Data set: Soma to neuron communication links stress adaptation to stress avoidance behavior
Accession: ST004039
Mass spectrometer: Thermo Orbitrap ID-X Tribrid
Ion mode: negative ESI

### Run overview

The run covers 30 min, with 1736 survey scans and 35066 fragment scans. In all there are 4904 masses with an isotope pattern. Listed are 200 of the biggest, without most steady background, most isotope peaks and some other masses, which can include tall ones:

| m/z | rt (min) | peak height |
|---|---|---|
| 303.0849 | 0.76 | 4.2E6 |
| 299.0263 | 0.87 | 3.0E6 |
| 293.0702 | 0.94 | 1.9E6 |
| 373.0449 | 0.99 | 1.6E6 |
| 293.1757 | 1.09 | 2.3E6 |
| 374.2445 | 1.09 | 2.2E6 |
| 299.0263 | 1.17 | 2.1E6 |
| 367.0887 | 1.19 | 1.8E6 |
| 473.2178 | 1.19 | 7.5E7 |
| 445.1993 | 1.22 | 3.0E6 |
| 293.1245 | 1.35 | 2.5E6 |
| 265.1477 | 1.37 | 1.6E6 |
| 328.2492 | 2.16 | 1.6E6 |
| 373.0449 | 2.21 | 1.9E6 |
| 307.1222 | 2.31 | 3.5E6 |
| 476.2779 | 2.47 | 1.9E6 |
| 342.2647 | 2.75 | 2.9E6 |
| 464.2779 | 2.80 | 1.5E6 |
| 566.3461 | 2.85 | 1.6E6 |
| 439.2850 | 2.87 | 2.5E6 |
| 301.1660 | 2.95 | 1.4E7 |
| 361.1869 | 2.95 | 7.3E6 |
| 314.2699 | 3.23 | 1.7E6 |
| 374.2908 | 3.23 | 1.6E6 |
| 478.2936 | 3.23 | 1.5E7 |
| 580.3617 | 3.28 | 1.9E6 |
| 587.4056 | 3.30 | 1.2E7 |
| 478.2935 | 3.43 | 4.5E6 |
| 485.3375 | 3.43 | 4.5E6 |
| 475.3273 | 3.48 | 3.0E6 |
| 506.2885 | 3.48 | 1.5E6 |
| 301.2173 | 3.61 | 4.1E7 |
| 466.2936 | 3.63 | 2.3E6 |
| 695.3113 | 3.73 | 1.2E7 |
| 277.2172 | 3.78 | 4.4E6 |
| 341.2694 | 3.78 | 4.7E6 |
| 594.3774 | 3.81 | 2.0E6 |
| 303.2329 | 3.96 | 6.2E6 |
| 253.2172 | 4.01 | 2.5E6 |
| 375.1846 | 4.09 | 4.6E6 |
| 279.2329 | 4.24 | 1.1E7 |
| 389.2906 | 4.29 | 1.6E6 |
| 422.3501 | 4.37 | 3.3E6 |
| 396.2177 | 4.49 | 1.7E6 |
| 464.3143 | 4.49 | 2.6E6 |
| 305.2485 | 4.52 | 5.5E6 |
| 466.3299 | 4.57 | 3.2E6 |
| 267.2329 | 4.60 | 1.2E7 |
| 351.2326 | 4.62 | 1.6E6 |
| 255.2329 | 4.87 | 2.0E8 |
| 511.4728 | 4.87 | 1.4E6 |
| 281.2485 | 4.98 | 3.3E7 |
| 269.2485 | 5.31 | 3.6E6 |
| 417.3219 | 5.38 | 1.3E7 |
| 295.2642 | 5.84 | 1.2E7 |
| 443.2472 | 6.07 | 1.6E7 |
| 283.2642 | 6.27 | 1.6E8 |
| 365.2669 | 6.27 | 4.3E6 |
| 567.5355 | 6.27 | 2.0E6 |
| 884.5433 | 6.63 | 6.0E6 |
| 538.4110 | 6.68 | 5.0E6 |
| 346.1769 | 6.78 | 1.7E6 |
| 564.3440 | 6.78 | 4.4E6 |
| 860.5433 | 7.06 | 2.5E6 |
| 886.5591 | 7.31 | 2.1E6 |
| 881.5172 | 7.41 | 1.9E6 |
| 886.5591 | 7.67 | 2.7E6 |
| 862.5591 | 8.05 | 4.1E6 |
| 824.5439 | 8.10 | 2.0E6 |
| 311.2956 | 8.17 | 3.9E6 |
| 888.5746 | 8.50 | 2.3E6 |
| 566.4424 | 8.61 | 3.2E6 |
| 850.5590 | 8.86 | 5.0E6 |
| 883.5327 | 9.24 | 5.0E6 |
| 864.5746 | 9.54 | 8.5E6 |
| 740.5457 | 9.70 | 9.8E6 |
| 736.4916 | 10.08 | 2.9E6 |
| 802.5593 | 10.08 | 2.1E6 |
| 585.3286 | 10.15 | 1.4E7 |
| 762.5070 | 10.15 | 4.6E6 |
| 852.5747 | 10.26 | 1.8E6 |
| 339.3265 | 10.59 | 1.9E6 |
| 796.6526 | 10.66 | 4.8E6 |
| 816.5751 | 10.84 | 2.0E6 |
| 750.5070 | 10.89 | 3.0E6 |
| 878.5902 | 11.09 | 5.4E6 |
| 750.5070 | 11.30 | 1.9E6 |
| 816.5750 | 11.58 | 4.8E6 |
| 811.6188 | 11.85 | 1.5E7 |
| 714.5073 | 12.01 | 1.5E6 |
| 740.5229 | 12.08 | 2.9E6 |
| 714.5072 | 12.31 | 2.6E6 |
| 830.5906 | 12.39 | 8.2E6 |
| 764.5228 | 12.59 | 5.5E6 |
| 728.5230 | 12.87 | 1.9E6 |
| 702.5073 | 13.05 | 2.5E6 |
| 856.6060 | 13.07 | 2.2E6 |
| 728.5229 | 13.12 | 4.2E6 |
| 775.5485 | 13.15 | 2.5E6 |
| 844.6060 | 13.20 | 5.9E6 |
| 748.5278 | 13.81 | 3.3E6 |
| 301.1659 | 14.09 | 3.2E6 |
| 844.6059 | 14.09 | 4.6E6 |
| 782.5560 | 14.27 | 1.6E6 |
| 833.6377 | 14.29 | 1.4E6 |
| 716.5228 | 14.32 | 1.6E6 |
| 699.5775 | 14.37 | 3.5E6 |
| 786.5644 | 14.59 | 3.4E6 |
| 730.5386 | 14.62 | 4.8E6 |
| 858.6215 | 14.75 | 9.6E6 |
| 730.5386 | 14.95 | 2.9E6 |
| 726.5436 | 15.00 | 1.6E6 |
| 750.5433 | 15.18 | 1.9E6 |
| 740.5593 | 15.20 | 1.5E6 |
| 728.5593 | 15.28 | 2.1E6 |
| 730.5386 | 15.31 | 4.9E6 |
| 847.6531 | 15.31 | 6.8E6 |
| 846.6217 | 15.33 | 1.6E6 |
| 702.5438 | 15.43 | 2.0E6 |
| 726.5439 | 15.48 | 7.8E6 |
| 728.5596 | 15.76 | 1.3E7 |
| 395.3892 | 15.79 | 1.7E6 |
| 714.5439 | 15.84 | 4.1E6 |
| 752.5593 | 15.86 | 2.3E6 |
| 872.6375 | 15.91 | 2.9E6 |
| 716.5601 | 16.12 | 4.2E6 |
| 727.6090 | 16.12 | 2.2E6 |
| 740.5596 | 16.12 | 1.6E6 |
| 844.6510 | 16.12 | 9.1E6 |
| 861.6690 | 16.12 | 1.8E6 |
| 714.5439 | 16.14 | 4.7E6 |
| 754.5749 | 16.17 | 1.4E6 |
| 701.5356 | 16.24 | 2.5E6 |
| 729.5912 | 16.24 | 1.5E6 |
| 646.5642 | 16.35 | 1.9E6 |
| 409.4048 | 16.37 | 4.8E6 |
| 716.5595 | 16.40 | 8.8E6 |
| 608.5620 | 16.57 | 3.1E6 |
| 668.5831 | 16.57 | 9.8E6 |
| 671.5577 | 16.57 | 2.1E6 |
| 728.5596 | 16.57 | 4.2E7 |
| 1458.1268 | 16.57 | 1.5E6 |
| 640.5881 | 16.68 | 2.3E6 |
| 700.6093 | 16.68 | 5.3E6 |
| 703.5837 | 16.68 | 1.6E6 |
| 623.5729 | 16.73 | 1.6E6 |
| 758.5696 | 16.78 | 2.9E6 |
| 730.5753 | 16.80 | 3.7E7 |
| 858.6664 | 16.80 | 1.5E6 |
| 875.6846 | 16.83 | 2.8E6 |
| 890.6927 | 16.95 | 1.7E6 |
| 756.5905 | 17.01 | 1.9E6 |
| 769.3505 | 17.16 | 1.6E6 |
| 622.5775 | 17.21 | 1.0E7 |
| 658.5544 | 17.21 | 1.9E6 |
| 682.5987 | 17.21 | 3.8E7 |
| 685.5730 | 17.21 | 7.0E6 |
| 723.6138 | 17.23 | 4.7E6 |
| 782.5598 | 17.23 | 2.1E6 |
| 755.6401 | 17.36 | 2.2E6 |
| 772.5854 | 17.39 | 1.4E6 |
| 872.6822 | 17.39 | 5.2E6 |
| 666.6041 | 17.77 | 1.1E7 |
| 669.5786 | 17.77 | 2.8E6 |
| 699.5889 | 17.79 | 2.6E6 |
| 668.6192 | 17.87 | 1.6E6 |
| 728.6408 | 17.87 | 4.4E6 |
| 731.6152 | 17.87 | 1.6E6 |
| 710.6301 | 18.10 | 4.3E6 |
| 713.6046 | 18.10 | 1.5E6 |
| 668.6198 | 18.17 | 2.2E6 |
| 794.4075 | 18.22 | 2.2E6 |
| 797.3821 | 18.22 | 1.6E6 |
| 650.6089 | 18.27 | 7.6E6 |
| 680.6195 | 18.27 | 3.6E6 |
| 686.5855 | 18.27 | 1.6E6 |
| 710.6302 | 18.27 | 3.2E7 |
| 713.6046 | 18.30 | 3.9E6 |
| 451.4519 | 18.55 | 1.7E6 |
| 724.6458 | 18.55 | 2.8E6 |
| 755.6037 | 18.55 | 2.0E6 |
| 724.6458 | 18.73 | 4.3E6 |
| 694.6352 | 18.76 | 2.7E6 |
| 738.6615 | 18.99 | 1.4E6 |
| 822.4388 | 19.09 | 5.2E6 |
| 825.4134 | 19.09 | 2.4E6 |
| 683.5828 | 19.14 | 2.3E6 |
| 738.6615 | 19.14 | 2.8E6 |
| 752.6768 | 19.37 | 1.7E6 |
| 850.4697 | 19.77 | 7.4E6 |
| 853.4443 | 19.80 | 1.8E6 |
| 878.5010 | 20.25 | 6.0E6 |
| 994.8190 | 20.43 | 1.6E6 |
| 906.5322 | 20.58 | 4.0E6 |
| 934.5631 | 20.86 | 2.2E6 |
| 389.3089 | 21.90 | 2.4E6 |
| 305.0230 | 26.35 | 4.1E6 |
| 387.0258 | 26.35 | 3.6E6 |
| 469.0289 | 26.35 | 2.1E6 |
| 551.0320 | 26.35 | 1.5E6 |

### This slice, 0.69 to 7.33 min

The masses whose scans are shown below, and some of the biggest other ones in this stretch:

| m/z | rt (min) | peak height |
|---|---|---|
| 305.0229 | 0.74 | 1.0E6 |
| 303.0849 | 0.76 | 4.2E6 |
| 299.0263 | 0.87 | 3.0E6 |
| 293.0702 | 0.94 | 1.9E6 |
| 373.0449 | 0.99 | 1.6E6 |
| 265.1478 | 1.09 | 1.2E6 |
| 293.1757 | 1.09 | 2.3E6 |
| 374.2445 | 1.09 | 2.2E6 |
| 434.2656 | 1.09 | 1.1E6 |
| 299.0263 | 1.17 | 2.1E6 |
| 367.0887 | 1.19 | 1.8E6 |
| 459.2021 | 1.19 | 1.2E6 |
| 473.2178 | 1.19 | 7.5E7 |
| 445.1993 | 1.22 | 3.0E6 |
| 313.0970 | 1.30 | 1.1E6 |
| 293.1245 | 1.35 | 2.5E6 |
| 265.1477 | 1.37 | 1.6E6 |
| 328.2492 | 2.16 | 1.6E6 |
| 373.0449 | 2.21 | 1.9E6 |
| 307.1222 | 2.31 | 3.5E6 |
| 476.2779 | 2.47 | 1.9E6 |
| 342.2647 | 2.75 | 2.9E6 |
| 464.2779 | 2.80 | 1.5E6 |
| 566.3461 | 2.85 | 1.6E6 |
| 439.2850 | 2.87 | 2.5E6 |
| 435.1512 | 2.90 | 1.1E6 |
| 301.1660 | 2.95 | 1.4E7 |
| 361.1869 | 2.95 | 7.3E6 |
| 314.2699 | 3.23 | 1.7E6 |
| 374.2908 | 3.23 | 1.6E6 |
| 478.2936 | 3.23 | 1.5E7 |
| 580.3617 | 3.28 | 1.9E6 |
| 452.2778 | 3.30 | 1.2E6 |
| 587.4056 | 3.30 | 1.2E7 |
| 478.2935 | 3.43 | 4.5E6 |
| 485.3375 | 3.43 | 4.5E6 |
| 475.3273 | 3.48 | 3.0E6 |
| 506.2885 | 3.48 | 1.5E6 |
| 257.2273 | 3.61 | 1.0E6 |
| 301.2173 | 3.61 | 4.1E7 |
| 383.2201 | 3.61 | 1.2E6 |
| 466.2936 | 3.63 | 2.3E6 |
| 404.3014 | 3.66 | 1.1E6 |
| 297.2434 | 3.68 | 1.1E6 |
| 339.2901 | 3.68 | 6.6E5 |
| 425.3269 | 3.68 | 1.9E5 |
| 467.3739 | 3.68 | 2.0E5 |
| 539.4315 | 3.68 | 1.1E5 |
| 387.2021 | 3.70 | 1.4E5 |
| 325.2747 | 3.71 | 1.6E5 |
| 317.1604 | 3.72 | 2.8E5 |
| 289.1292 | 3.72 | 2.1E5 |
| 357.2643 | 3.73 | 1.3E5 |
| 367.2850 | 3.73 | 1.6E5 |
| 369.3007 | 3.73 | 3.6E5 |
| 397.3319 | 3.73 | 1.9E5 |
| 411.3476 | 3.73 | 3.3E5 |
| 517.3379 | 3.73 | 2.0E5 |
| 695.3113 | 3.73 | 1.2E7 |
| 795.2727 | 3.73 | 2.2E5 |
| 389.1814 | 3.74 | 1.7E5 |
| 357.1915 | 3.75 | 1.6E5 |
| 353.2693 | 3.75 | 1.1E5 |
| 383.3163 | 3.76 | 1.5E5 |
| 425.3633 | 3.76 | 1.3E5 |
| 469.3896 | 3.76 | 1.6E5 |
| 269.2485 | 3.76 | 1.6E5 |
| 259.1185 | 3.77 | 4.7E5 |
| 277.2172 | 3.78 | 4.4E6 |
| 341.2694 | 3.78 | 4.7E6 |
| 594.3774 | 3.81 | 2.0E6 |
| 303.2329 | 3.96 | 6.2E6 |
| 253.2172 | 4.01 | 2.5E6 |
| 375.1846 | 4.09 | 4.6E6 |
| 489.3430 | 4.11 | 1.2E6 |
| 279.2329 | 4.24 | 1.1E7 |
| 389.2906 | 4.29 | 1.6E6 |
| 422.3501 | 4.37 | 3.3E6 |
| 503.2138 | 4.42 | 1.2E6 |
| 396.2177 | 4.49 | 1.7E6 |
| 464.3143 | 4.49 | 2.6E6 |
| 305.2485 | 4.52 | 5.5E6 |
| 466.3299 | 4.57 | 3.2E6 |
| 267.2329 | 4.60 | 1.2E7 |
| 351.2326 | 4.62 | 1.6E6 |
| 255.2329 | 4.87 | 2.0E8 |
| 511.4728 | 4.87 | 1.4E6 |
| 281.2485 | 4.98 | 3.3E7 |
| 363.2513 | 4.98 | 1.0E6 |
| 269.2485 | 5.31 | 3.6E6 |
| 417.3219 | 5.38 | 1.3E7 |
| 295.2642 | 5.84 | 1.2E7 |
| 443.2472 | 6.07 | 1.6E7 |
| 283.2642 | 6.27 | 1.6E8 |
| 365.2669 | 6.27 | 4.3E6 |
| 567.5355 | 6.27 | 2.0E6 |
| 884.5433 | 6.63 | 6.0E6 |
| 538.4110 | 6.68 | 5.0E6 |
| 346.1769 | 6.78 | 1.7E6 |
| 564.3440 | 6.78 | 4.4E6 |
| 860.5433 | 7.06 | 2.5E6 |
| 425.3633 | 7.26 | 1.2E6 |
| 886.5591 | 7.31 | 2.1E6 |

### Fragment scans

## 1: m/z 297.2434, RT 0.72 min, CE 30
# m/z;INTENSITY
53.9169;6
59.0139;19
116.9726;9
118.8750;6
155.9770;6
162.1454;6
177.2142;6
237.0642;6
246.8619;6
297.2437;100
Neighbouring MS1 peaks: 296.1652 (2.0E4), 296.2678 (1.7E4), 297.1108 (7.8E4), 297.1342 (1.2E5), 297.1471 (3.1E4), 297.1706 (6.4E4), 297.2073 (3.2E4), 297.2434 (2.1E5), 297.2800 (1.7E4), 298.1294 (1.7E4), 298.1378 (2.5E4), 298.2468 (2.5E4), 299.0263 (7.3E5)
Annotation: Ion formula probably C18H33O3-. The spectrum may be mixed.

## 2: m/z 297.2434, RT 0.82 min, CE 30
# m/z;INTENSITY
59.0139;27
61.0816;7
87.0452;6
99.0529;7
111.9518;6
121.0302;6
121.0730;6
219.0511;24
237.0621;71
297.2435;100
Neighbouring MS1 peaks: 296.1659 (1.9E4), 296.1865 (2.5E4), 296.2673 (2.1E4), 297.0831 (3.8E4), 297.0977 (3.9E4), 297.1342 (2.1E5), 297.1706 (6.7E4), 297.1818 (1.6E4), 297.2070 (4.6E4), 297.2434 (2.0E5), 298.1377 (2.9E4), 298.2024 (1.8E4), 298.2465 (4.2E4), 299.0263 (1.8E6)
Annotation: Ion formula probably C18H33O3-. A better scan would help confirm this. The spectrum may be mixed.

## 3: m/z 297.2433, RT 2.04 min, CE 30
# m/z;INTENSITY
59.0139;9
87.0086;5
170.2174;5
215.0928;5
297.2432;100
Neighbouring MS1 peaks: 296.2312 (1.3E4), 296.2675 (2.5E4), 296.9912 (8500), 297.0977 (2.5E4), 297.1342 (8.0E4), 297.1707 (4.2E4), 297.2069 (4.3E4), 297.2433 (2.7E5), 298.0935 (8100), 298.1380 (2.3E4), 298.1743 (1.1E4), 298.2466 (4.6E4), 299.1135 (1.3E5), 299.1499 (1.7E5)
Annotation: Composition C18H33O3-; not identified further.
Peak formulas, by exact mass:
59.0139: C2H3O2-
87.0086: C3H3O3-
297.2432: C18H33O3- (precursor)

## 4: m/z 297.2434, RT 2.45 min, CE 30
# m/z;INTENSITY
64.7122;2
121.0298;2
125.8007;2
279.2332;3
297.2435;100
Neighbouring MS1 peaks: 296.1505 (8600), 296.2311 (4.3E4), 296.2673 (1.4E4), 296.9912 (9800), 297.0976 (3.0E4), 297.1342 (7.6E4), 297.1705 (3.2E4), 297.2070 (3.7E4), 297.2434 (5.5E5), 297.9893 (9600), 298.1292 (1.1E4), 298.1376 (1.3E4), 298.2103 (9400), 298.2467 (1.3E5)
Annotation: Composition C18H33O3-; not identified further. A better scan would help confirm this.

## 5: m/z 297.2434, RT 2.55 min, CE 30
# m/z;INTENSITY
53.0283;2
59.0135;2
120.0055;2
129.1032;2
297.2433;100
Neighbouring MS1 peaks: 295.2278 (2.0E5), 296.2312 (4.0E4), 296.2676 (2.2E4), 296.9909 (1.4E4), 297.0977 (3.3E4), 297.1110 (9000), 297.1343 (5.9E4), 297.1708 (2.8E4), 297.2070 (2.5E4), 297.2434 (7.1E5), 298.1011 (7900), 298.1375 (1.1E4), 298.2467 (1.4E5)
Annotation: Composition C18H33O3-; not identified further.

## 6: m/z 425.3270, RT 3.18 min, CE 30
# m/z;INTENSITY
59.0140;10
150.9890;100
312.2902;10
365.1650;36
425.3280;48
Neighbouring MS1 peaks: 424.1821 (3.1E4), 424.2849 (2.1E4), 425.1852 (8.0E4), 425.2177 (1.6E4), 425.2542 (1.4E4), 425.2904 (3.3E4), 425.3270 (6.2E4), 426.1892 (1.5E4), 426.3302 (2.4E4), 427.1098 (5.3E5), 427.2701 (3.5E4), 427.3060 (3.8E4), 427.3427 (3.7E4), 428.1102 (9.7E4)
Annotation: Composition C25H45O5-; not identified further. A better scan would help confirm this. Much of the strong signal is not assigned to this ion. The spectrum may be mixed.

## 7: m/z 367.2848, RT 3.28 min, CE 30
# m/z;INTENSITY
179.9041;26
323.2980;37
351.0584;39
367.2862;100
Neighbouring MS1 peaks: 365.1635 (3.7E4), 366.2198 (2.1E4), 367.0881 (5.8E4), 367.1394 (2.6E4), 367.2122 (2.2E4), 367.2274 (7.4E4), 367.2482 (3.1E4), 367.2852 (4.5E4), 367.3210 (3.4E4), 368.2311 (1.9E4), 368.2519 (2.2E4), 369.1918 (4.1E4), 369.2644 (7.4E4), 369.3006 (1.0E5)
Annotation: Ion C22H39O4-, likely [M-H]- of C22H40O4; structure open. The spectrum may be mixed.

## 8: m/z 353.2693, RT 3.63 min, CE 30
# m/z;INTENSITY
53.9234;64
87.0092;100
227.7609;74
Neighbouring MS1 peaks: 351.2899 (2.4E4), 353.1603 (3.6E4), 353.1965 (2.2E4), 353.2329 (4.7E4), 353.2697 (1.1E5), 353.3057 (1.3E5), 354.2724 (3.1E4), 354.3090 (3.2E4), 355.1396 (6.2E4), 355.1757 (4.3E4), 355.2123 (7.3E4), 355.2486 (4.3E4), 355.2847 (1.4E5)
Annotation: Composition C21H37O4-; not identified further. The spectrum may be mixed.

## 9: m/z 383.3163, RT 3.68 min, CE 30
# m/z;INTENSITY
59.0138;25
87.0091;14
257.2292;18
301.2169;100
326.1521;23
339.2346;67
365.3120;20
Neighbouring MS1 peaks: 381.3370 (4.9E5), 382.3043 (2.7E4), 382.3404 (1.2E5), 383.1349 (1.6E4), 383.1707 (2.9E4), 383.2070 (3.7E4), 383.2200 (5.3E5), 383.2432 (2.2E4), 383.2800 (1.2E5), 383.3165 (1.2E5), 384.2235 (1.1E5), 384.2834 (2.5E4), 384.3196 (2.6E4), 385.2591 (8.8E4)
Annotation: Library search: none. No formula scored well. The spectrum may be mixed.

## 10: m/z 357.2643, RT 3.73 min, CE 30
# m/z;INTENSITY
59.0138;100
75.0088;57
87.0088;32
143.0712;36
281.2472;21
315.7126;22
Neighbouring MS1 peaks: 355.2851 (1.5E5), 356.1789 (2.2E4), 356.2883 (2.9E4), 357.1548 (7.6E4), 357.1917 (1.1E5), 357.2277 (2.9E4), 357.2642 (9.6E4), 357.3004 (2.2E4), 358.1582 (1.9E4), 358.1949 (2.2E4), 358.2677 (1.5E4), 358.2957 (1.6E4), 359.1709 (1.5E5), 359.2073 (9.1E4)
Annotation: Composition C20H37O5-; not identified further.
Peak formulas, by exact mass:
59.0138: C2H3O2-
75.0088: C2H3O3-
87.0088: C3H3O3-
143.0712: C7H11O3-

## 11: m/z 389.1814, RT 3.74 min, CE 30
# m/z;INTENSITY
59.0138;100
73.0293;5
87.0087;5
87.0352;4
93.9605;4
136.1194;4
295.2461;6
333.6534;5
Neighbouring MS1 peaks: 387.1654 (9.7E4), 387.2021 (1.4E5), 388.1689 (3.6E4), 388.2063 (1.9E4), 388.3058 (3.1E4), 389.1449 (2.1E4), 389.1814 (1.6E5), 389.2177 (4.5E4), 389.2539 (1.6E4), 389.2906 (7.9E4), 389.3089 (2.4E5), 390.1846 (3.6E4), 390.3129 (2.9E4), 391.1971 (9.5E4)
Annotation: Composition C18H29O9-; not identified further.
Peak formulas, by exact mass:
59.0138: C2H3O2-
73.0293: C3H5O2-
87.0087: C3H3O3-

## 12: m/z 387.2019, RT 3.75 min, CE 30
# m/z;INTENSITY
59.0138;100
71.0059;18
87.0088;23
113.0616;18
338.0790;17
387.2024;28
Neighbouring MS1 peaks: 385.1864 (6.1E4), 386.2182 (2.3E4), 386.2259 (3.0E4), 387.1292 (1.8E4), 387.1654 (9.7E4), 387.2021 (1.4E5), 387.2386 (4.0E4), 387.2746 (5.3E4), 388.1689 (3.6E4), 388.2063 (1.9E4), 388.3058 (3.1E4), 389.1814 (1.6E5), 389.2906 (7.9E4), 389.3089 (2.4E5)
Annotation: Composition C19H31O8-; not identified further.
Peak formulas, by exact mass:
59.0138: C2H3O2-
87.0088: C3H3O3-
113.0616: C6H9O2-
387.2024: C19H31O8- (precursor)

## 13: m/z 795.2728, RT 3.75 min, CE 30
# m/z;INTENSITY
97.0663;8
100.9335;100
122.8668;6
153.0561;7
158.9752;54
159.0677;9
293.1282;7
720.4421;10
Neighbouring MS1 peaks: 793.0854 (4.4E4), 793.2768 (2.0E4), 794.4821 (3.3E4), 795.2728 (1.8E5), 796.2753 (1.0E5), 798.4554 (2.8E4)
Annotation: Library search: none. No formula scored well.

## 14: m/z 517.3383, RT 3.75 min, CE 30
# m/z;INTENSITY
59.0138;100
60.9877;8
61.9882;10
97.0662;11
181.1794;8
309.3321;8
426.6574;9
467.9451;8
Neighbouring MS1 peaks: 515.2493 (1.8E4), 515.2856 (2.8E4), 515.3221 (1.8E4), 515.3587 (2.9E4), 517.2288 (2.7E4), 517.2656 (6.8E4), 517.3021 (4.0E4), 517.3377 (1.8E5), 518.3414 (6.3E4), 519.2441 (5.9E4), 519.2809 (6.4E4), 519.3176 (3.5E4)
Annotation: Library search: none. Formula candidates: C28H45N4O5- 0.09.

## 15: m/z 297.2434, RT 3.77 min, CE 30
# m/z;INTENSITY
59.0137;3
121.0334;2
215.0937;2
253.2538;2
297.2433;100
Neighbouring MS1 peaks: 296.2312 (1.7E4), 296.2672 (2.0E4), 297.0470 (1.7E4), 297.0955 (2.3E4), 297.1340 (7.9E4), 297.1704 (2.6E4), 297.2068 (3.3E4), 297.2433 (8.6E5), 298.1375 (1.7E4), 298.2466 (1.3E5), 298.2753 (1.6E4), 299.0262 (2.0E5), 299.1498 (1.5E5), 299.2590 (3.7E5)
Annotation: Composition C18H33O3-; not identified further.
Ranked candidates for C18H34O3 [M-H]-:
3-pentadecyloxirane-2-carboxylic acid, CCCCCCCCCCCCCCCC1OC1C(=O)O: 22%
none of these: 78%
Peak formulas, by exact mass:
59.0137: C2H3O2-
253.2538: C17H33O- (loss of CO2)
297.2433: C18H33O3- (precursor)

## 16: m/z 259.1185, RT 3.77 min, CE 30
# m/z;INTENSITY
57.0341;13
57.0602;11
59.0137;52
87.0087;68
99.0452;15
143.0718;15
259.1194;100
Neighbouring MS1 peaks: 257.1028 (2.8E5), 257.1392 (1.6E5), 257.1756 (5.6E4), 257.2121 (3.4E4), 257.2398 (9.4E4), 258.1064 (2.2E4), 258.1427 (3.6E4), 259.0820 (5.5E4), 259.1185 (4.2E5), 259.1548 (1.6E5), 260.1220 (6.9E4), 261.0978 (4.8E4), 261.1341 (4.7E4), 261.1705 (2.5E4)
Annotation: Composition C12H19O6-; not identified further.
Peak formulas, by exact mass:
57.0341: C3H5O-
59.0137: C2H3O2-
87.0087: C3H3O3-
99.0452: C5H7O2-
143.0718: C7H11O3-
259.1194: C12H19O6- (precursor)

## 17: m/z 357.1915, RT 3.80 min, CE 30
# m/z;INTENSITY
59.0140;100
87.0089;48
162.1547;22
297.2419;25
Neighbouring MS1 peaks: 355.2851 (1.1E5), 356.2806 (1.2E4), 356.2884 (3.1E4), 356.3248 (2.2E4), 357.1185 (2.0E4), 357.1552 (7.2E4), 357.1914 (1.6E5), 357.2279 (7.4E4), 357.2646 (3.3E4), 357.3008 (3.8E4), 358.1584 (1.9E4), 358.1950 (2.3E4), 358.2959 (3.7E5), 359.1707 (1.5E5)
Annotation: Composition C18H29O7-; not identified further.
Peak formulas, by exact mass:
59.0140: C2H3O2-
87.0089: C3H3O3-

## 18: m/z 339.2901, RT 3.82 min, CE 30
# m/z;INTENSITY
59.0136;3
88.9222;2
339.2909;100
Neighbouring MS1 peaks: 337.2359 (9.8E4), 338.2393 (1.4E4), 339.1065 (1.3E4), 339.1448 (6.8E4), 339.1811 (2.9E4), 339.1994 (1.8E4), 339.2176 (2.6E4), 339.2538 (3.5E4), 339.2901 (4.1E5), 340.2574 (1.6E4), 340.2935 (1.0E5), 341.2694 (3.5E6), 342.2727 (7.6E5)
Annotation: Composition C21H39O3-; not identified further. Possibly formed in the source.
Peak formulas, by exact mass:
59.0136: C2H3O2-
339.2909: C21H39O3- (precursor)

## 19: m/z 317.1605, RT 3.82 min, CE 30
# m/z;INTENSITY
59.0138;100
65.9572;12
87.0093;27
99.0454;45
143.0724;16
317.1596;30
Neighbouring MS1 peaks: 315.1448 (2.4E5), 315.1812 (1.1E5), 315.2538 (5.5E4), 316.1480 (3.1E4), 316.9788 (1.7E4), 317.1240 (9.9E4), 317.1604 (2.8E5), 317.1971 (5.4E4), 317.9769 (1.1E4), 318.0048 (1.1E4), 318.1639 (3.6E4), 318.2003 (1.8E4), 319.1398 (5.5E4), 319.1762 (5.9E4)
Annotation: Composition C15H25O7-; not identified further.
Peak formulas, by exact mass:
59.0138: C2H3O2-
87.0093: C3H3O3-
99.0454: C5H7O2-
143.0724: C7H11O3-
317.1596: C15H25O7- (precursor)

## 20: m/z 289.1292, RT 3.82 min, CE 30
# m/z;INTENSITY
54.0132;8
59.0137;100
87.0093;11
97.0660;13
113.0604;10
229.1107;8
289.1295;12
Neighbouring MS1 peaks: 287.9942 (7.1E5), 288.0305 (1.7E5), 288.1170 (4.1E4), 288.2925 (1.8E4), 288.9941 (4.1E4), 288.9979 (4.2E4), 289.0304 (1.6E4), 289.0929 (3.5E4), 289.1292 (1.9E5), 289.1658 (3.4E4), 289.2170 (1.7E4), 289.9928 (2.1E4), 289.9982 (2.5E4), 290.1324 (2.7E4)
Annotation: Ion formula probably C13H21O7-.
Peak formulas, by exact mass:
59.0137: C2H3O2-
87.0093: C3H3O3-
97.0660: C6H9O-
113.0604: C6H9O2-
289.1295: C13H21O7- (precursor)

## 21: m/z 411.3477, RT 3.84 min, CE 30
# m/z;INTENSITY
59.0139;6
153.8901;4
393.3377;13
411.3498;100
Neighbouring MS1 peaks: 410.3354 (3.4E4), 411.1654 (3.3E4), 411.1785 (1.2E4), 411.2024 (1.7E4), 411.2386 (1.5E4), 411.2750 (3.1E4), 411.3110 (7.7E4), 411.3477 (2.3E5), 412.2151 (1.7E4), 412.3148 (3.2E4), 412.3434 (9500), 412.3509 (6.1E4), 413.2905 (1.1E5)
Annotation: Composition C25H47O4-; not identified further. Class: Fatty Acyls.
Peak formulas, by exact mass:
59.0139: C2H3O2-
393.3377: C25H45O3- (loss of H2O)
411.3498: C25H47O4- (precursor)

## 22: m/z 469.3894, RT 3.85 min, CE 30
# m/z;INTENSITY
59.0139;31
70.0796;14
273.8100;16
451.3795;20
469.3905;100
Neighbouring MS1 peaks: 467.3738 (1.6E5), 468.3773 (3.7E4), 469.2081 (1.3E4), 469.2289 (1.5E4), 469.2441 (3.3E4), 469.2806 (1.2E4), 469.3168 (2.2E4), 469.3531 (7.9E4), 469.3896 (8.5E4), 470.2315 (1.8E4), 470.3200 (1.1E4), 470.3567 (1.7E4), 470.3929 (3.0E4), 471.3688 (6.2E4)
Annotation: Composition C28H53O5-; not identified further.
Peak formulas, by exact mass:
59.0139: C2H3O2-
451.3795: C28H51O4- (loss of H2O)
469.3905: C28H53O5- (precursor)

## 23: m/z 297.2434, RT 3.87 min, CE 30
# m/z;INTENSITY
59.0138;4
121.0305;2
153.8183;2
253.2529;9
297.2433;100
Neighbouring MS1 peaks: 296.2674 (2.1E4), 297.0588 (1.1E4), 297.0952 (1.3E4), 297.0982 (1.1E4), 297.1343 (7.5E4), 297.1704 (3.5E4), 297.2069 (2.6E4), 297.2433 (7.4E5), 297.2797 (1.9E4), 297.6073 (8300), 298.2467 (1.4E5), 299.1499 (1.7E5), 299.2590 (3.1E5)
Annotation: Ion C18H33O3-, likely [M-H]- of C18H34O3; structure open.
Peak formulas, by exact mass:
59.0138: C2H3O2-
253.2529: C17H33O- (loss of CO2)
297.2433: C18H33O3- (precursor)

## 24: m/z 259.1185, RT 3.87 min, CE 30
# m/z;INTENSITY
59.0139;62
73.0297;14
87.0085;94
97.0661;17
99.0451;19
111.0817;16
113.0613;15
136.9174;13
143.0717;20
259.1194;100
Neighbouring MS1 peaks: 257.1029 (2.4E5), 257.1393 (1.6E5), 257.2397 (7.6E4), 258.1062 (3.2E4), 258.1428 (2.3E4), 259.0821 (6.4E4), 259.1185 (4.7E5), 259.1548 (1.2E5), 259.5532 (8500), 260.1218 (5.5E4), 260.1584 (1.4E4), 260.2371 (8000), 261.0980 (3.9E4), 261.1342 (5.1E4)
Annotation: Composition C12H19O6-; not identified further.
Peak formulas, by exact mass:
59.0139: C2H3O2-
73.0297: C3H5O2-
87.0085: C3H3O3-
97.0661: C6H9O-
99.0451: C5H7O2-
111.0817: C7H11O-
113.0613: C6H9O2-
143.0717: C7H11O3-
259.1194: C12H19O6- (precursor)

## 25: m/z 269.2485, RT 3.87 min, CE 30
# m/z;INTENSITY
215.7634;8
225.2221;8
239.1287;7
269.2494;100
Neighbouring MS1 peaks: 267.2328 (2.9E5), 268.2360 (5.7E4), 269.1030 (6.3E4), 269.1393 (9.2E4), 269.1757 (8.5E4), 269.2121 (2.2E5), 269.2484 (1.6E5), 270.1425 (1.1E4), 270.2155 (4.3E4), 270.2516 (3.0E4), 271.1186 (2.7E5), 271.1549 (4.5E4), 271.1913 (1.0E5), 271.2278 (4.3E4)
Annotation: Composition C17H33O2-; not identified further. The spectrum may be mixed.

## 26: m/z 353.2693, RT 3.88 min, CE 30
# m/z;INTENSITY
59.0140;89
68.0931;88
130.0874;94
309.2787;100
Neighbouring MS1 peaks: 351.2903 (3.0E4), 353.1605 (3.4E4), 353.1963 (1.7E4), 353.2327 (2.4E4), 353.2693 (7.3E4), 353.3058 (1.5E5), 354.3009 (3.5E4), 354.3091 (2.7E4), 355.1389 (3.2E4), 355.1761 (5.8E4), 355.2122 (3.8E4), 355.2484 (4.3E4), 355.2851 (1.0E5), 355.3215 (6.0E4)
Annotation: Composition C21H37O4-; not identified further. The spectrum may be mixed.

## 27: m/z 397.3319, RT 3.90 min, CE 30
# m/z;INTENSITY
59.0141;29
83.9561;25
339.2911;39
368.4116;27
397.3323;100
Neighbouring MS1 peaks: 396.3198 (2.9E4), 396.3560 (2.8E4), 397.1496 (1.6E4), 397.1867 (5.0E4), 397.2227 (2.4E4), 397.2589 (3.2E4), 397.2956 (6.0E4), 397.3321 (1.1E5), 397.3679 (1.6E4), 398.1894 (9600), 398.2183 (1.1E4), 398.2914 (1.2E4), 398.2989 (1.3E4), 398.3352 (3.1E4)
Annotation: Composition C24H45O4-; not identified further.
Peak formulas, by exact mass:
59.0141: C2H3O2-
339.2911: C21H39O3- (loss of C3H6O)
397.3323: C24H45O4- (precursor)

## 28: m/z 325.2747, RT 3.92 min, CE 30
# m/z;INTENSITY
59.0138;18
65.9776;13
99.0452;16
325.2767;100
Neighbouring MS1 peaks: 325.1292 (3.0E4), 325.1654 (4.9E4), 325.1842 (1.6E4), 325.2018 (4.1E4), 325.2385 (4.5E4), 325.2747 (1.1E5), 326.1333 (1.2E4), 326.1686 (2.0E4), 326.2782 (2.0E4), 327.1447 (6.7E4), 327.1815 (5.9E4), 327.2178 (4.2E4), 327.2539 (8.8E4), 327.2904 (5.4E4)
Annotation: Ion formula probably C20H37O3-. The spectrum may be mixed.
Peak formulas, by exact mass:
59.0138: C2H3O2-
99.0452: C5H7O2-
325.2767: C20H37O3- (precursor)

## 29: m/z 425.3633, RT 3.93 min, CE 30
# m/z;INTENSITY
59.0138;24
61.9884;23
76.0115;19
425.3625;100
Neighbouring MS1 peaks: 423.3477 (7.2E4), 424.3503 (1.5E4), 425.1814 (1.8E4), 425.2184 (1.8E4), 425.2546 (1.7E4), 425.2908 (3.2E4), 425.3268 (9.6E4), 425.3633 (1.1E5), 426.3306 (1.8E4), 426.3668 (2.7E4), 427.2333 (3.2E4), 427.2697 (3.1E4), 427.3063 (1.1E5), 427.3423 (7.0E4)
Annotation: Ion formula probably C26H49O4-. The spectrum may be mixed.

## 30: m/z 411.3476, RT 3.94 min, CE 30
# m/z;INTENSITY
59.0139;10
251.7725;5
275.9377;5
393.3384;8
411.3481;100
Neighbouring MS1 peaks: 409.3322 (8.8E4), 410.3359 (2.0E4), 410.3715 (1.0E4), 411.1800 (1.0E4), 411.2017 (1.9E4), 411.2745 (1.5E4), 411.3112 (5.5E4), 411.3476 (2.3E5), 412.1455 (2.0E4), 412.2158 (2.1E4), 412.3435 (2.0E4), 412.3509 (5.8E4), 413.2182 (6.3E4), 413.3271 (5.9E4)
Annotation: Composition C25H47O4-; not identified further.
Peak formulas, by exact mass:
59.0139: C2H3O2-
393.3384: C25H45O3- (loss of H2O)
411.3481: C25H47O4- (precursor)

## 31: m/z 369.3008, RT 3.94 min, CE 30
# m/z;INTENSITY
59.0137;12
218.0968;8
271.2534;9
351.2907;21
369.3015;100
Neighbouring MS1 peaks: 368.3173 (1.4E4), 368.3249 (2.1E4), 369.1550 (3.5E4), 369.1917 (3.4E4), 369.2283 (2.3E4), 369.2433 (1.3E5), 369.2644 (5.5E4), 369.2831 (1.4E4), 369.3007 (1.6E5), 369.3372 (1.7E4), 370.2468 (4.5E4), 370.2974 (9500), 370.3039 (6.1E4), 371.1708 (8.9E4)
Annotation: Composition C22H41O4-; not identified further.
Peak formulas, by exact mass:
59.0137: C2H3O2-
351.2907: C22H39O3- (loss of H2O)
369.3015: C22H41O4- (precursor)

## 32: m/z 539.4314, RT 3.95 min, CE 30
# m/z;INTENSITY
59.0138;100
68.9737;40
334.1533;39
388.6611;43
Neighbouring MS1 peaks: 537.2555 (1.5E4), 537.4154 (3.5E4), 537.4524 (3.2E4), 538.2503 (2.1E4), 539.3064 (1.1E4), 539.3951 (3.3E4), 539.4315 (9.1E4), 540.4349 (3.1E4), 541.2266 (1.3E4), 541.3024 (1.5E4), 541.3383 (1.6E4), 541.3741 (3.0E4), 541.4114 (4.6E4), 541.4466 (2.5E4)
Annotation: Ion formula probably C32H59O6-.

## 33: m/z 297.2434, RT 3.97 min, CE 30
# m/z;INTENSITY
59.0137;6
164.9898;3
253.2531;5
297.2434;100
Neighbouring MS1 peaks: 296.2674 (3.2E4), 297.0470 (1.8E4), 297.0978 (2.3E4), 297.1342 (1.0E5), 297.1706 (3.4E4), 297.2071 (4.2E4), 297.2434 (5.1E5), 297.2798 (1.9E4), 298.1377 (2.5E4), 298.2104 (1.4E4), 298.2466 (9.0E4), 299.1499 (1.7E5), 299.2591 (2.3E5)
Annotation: Composition C18H33O3-; not identified further.
Ranked candidates for C18H34O3 [M-H]-:
3-pentadecyloxirane-2-carboxylic acid, CCCCCCCCCCCCCCCC1OC1C(=O)O: 26%
none of these: 74%
Peak formulas, by exact mass:
59.0137: C2H3O2-
253.2531: C17H33O- (loss of CO2)
297.2434: C18H33O3- (precursor)

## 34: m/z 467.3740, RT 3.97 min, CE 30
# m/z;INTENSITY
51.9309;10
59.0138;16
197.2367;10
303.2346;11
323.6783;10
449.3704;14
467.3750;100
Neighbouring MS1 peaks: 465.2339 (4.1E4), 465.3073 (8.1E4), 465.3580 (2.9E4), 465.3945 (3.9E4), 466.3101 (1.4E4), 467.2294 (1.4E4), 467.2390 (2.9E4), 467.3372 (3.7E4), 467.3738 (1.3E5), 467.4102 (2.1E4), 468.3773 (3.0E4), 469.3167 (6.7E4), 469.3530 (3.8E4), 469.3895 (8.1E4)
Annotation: Ion formula probably C28H51O5-. A better scan would help confirm this.

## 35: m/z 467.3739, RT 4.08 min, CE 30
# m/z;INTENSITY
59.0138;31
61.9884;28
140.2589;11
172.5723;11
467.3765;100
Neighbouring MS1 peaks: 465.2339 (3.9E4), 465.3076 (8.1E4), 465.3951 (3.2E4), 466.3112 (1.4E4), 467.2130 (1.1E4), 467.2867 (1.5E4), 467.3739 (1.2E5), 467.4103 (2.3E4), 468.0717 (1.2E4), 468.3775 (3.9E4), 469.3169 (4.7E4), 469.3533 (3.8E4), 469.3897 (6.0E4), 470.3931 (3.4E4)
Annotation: Ion formula probably C28H51O5-. A better scan would help confirm this.

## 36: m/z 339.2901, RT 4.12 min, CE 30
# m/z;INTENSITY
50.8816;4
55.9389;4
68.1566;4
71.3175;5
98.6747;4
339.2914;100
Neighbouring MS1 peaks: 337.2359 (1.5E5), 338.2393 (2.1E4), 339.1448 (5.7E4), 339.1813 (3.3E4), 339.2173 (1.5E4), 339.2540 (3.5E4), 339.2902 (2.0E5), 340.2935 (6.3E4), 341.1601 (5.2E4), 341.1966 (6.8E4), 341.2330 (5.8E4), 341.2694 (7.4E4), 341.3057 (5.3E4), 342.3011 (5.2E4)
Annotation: Ion formula probably C21H39O3-. A better scan would help confirm this.

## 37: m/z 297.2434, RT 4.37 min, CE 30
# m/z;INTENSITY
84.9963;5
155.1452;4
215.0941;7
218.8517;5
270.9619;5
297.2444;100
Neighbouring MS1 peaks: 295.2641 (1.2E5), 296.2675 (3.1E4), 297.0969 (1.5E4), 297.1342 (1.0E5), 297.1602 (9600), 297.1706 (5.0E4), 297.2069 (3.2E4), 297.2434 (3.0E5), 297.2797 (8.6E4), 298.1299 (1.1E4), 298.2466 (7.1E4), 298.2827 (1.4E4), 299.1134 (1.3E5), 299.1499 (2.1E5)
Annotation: Ion formula probably C18H33O3-. A better scan would help confirm this.

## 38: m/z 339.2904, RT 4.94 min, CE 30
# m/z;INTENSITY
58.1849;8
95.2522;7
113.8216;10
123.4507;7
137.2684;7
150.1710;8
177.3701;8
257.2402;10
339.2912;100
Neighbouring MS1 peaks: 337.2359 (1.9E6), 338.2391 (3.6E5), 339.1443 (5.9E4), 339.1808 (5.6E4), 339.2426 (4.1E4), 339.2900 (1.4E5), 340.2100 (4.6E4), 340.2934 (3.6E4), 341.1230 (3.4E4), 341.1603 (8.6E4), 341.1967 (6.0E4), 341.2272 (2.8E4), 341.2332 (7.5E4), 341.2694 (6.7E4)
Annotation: Ion formula probably C21H39O3-. A better scan would help confirm this. The spectrum may be mixed.

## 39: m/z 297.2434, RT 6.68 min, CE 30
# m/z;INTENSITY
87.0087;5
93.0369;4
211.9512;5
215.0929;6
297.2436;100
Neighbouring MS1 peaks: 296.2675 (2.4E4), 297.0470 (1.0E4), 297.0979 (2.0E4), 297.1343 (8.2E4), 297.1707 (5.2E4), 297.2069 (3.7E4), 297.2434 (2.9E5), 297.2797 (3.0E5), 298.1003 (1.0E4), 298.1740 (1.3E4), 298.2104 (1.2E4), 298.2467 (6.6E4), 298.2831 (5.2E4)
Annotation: Composition C18H33O3-; not identified further. A better scan would help confirm this. The spectrum may be mixed.

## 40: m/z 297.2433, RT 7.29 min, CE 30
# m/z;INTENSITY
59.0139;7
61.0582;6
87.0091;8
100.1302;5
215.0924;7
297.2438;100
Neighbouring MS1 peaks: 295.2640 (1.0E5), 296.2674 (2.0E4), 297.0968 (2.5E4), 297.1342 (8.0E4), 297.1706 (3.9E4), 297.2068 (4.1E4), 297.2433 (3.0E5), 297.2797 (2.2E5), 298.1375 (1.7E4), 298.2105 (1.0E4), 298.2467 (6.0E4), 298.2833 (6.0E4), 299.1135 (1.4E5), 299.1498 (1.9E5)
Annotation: Composition C18H33O3-; not identified further. The spectrum may be mixed.

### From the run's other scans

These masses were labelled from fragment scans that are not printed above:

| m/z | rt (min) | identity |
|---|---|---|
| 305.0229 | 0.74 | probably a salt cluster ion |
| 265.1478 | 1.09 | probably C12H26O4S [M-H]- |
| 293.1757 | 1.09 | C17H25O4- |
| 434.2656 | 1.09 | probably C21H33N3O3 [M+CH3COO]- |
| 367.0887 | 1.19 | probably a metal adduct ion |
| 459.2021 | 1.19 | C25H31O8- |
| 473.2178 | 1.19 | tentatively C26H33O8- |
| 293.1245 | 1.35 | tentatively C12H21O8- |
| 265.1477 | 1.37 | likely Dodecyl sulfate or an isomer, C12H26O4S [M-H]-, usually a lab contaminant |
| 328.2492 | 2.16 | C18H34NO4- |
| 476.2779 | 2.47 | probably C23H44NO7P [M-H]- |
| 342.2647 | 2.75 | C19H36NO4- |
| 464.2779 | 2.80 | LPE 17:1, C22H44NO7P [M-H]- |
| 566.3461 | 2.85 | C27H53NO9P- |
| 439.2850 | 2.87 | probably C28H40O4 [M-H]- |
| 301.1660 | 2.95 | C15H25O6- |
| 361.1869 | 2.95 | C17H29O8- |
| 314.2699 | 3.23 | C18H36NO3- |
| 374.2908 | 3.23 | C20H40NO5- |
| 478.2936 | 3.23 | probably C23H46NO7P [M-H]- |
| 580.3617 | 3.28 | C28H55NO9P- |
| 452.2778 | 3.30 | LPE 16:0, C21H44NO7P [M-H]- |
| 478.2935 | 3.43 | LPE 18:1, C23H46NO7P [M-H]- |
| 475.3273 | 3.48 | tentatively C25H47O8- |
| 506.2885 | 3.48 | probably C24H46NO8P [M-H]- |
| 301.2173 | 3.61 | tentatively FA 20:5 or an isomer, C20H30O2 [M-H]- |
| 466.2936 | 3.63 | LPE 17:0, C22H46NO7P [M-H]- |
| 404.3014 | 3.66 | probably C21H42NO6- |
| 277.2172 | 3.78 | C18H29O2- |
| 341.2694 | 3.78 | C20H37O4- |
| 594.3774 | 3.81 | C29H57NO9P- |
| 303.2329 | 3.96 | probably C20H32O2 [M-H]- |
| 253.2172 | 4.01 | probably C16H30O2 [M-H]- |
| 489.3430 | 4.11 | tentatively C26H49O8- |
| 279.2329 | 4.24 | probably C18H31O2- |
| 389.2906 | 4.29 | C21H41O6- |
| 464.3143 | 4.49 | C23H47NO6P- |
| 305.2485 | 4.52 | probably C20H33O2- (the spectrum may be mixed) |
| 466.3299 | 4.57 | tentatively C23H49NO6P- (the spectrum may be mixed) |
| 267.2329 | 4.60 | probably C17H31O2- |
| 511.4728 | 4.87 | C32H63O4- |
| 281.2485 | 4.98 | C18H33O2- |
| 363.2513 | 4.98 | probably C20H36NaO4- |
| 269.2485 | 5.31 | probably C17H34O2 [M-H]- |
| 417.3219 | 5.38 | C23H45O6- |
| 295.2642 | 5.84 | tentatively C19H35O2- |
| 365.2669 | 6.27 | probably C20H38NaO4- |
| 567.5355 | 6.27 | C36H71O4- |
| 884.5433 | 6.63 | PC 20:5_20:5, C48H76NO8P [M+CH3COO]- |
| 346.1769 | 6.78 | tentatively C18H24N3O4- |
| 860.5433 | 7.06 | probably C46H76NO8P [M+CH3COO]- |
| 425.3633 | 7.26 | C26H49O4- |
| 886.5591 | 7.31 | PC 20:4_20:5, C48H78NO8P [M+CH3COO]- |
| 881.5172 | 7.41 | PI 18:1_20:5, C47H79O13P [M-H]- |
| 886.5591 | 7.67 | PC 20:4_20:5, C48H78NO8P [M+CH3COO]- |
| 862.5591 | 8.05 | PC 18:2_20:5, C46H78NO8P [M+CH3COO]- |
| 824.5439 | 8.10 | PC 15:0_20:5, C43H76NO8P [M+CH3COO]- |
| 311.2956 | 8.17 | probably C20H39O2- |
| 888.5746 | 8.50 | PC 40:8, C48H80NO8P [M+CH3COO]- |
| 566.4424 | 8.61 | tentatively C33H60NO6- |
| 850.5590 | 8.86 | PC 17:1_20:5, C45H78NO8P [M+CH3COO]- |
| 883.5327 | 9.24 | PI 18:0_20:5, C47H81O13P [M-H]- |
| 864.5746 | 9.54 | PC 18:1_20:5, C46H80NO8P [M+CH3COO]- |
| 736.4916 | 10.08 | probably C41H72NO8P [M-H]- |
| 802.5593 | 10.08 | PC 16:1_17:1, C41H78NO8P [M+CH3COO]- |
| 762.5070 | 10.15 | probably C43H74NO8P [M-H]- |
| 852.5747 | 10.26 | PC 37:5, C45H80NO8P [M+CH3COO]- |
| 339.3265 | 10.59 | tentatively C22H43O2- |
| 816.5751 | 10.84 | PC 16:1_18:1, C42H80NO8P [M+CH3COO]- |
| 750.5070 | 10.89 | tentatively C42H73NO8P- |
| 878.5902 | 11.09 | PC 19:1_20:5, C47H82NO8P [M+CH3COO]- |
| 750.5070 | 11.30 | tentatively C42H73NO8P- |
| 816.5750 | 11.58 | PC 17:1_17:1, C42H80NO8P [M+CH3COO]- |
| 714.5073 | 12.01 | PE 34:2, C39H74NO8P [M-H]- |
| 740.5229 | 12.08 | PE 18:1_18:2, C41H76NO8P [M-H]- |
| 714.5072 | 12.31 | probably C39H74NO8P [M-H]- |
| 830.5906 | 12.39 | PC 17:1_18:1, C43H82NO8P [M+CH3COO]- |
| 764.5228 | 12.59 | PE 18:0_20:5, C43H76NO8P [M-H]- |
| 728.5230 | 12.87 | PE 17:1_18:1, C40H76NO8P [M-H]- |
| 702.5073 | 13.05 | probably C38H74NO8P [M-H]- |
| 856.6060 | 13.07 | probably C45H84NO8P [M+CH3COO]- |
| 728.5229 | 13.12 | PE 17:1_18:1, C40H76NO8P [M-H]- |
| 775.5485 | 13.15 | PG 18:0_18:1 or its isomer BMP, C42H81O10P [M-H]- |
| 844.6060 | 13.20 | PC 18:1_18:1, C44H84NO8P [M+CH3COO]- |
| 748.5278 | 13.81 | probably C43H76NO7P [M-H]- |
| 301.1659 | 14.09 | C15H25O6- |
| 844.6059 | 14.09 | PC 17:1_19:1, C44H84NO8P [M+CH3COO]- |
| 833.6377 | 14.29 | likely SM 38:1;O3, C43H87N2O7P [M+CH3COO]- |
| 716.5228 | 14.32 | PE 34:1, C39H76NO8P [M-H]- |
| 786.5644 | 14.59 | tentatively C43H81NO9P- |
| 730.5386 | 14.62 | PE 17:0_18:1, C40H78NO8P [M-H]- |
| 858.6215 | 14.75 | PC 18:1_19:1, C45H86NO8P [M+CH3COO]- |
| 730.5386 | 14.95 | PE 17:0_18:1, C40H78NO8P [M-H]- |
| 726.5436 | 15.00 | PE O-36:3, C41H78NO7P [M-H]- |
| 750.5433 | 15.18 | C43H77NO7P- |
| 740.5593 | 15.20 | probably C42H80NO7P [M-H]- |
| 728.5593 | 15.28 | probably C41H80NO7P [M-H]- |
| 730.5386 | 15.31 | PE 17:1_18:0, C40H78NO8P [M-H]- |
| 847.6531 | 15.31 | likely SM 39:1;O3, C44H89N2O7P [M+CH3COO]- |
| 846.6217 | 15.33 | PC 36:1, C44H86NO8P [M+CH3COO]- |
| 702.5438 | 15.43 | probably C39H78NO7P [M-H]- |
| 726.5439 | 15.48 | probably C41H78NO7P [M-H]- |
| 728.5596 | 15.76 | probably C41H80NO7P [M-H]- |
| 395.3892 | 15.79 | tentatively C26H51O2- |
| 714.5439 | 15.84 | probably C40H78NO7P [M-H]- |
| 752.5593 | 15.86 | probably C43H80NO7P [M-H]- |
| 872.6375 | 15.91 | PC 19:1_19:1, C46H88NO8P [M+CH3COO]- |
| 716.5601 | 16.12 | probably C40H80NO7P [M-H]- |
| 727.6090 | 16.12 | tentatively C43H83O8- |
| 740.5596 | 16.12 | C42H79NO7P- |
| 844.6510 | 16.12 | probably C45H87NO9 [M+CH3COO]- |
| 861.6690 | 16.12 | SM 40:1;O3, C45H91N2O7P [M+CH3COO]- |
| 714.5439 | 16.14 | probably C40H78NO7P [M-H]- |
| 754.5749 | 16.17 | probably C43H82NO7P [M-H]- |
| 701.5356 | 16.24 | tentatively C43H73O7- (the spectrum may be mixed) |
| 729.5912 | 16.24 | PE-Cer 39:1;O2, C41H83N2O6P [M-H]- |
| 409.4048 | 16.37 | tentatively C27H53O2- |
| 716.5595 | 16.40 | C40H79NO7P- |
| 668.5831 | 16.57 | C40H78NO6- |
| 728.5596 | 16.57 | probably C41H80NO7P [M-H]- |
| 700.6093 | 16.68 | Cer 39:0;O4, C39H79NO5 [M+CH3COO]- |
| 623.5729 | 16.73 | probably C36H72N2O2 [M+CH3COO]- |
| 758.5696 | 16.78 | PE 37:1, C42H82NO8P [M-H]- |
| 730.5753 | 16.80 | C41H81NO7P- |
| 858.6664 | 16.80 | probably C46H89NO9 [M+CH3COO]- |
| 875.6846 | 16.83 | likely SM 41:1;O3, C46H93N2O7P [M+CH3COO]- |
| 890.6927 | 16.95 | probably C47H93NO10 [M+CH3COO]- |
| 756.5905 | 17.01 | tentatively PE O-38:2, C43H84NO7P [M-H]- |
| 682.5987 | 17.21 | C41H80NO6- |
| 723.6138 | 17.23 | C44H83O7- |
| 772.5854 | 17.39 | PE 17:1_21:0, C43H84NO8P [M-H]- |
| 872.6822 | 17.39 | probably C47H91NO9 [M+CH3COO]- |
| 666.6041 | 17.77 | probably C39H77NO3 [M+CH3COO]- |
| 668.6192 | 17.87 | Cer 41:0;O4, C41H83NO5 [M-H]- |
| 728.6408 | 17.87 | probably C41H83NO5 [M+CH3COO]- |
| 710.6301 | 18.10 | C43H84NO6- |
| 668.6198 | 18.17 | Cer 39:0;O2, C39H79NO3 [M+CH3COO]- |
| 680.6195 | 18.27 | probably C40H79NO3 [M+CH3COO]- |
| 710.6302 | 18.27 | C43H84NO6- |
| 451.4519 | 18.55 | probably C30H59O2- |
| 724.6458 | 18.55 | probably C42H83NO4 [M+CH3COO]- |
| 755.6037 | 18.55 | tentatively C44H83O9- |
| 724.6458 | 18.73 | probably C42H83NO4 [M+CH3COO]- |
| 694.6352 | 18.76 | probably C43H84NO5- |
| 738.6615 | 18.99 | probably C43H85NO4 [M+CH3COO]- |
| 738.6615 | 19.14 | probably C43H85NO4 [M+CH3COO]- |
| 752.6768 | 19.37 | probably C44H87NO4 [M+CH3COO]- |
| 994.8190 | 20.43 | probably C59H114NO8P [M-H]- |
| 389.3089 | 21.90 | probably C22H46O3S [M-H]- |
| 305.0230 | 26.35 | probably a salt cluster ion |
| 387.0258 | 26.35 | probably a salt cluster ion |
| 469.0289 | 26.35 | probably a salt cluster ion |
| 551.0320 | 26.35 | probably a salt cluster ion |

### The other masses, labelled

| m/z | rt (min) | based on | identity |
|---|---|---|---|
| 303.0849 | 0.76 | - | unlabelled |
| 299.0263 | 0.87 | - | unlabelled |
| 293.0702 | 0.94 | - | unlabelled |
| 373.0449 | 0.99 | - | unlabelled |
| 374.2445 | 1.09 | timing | probably [M-H]- of the molecule that gives 434.2656 (C21H33N3O3) |
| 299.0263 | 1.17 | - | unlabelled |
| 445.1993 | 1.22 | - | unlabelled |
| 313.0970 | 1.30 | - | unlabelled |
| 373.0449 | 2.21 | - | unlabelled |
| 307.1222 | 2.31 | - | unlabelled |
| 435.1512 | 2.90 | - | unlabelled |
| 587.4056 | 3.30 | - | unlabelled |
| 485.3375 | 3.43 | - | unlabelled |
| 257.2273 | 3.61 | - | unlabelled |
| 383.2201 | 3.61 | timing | probably [M-H+CH3COONa]- of the molecule that gives 301.2173 (tentatively FA 20:5 or an isomer) |
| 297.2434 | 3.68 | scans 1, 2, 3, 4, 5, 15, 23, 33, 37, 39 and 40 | probably C18H34O3 [M-H]- |
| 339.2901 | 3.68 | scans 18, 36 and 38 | probably C21H39O3- |
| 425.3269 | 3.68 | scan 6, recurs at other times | probably C25H45O5- (the spectrum may be mixed) (perhaps background, or a peak's tail) |
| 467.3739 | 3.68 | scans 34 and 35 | tentatively C28H51O5- |
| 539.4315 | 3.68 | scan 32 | tentatively C32H59O6- |
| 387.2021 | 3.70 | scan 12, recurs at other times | C19H31O8- (perhaps background, or a peak's tail) |
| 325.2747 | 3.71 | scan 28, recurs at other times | tentatively C20H37O3- (the spectrum may be mixed) (perhaps background, or a peak's tail) |
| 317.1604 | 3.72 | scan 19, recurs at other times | C15H25O7- (perhaps background, or a peak's tail) |
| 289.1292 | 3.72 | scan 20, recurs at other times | tentatively C13H21O7- (perhaps background, or a peak's tail) |
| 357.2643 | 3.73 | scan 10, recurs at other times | C20H37O5- (perhaps background, or a peak's tail) |
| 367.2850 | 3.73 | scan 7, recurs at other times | probably C22H40O4 [M-H]- (the spectrum may be mixed) (perhaps background, or a peak's tail) |
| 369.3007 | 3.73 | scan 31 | C22H41O4- |
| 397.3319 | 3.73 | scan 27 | C24H45O4- |
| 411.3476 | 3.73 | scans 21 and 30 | C25H47O4- |
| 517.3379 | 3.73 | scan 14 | unlabelled |
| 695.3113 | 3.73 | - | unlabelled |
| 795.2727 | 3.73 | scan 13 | unlabelled |
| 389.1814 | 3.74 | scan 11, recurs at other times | C18H29O9- (perhaps background, or a peak's tail) |
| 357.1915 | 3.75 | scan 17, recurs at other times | C18H29O7- (perhaps background, or a peak's tail) |
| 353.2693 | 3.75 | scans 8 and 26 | probably C21H37O4- (the spectrum may be mixed) |
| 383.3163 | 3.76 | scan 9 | unlabelled |
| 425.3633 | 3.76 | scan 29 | tentatively C26H49O4- (the spectrum may be mixed) |
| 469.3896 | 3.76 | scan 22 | C28H53O5- |
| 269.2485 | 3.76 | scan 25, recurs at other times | probably C17H33O2- (the spectrum may be mixed) (perhaps background, or a peak's tail) |
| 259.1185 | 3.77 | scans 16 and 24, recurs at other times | C12H19O6- (perhaps background, or a peak's tail) |
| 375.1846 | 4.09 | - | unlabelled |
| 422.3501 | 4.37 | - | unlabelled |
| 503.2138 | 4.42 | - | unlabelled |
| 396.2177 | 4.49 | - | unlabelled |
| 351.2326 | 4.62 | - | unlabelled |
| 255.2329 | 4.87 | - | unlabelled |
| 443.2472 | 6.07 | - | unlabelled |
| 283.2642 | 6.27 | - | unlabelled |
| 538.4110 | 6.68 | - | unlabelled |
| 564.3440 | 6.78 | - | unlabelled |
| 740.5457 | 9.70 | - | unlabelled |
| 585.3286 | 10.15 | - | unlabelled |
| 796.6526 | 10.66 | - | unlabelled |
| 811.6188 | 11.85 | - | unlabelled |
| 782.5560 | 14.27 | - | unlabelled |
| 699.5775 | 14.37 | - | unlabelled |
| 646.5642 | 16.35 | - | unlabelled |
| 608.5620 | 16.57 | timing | probably [M-H]- of the molecule that gives 668.5831 (C38H75NO4) |
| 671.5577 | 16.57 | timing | probably [M+NO3]- of the molecule that gives 668.5831 (C38H75NO4) |
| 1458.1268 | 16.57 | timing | probably [2M-H]- of the molecule that gives 728.5596 (C41H80NO7P) |
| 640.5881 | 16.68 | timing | probably [M-H]- of the molecule that gives 700.6093 (Cer 39:0;O4) |
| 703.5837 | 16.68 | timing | probably [M+NO3]- of the molecule that gives 700.6093 (Cer 39:0;O4) |
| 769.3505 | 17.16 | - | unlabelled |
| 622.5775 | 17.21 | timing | probably [M-H]- of the molecule that gives 682.5987 (C39H77NO4) |
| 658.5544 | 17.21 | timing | probably [M+Cl]- of the molecule that gives 682.5987 (C39H77NO4) |
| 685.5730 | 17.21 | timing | probably [M+NO3]- of the molecule that gives 682.5987 (C39H77NO4) |
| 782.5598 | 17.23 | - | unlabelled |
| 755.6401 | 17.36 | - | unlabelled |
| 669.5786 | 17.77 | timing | probably [M+NO3]- of the molecule that gives 666.6041 (C39H77NO3) |
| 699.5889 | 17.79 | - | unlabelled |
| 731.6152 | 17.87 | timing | probably [M+NO3]- of the molecule that gives 668.6192 (Cer 41:0;O4) |
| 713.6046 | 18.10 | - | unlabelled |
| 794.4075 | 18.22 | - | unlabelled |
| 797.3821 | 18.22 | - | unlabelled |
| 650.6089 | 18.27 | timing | probably [M-H]- of the molecule that gives 710.6302 (C41H81NO4) |
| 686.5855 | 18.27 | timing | probably [M+Cl]- of the molecule that gives 710.6302 (C41H81NO4) |
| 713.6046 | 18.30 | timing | probably [M+NO3]- of the molecule that gives 710.6302 (C41H81NO4) |
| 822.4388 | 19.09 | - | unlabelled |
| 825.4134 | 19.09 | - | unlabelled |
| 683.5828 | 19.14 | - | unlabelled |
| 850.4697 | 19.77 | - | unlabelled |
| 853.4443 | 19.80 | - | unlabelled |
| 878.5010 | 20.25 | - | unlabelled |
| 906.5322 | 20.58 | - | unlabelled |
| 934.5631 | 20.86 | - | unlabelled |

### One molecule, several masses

- At 1.09 min, 2 masses probably come from one molecule, C21H33N3O3: 434.2656 [M+CH3COO]- and 374.2445 [M-H]-.
- At 3.61 min, 2 masses probably come from one molecule, tentatively FA 20:5 or an isomer (C20H30O2): 301.2173 [M-H]- and 383.2201 [M-H+CH3COONa]-.
- At 16.57 min, 2 masses probably come from one molecule, C41H80NO7P: 728.5596 [M-H]- and 1458.1268 [2M-H]-.
- At 16.57 min, 3 masses probably come from one molecule, C38H75NO4: 668.5831 [M+CH3COO]-, 608.5620 [M-H]- and 671.5577 [M+NO3]-.
- At 16.68 min, 3 masses probably come from one molecule, Cer 39:0;O4 (C39H79NO5): 700.6093 [M+CH3COO]-, 640.5881 [M-H]- and 703.5837 [M+NO3]-.
- At 17.21 min, 4 masses probably come from one molecule, C39H77NO4: 682.5987 [M+CH3COO]-, 622.5775 [M-H]-, 658.5544 [M+Cl]- and 685.5730 [M+NO3]-.
- At 17.77 min, 2 masses probably come from one molecule, C39H77NO3: 666.6041 [M+CH3COO]- and 669.5786 [M+NO3]-.
- At 17.87 min, 2 masses probably come from one molecule, Cer 41:0;O4 (C41H83NO5): 668.6192 [M-H]- and 731.6152 [M+NO3]-.
- At 18.27 min, 4 masses probably come from one molecule, C41H81NO4: 710.6302 [M+CH3COO]-, 650.6089 [M-H]-, 686.5855 [M+Cl]- and 713.6046 [M+NO3]-.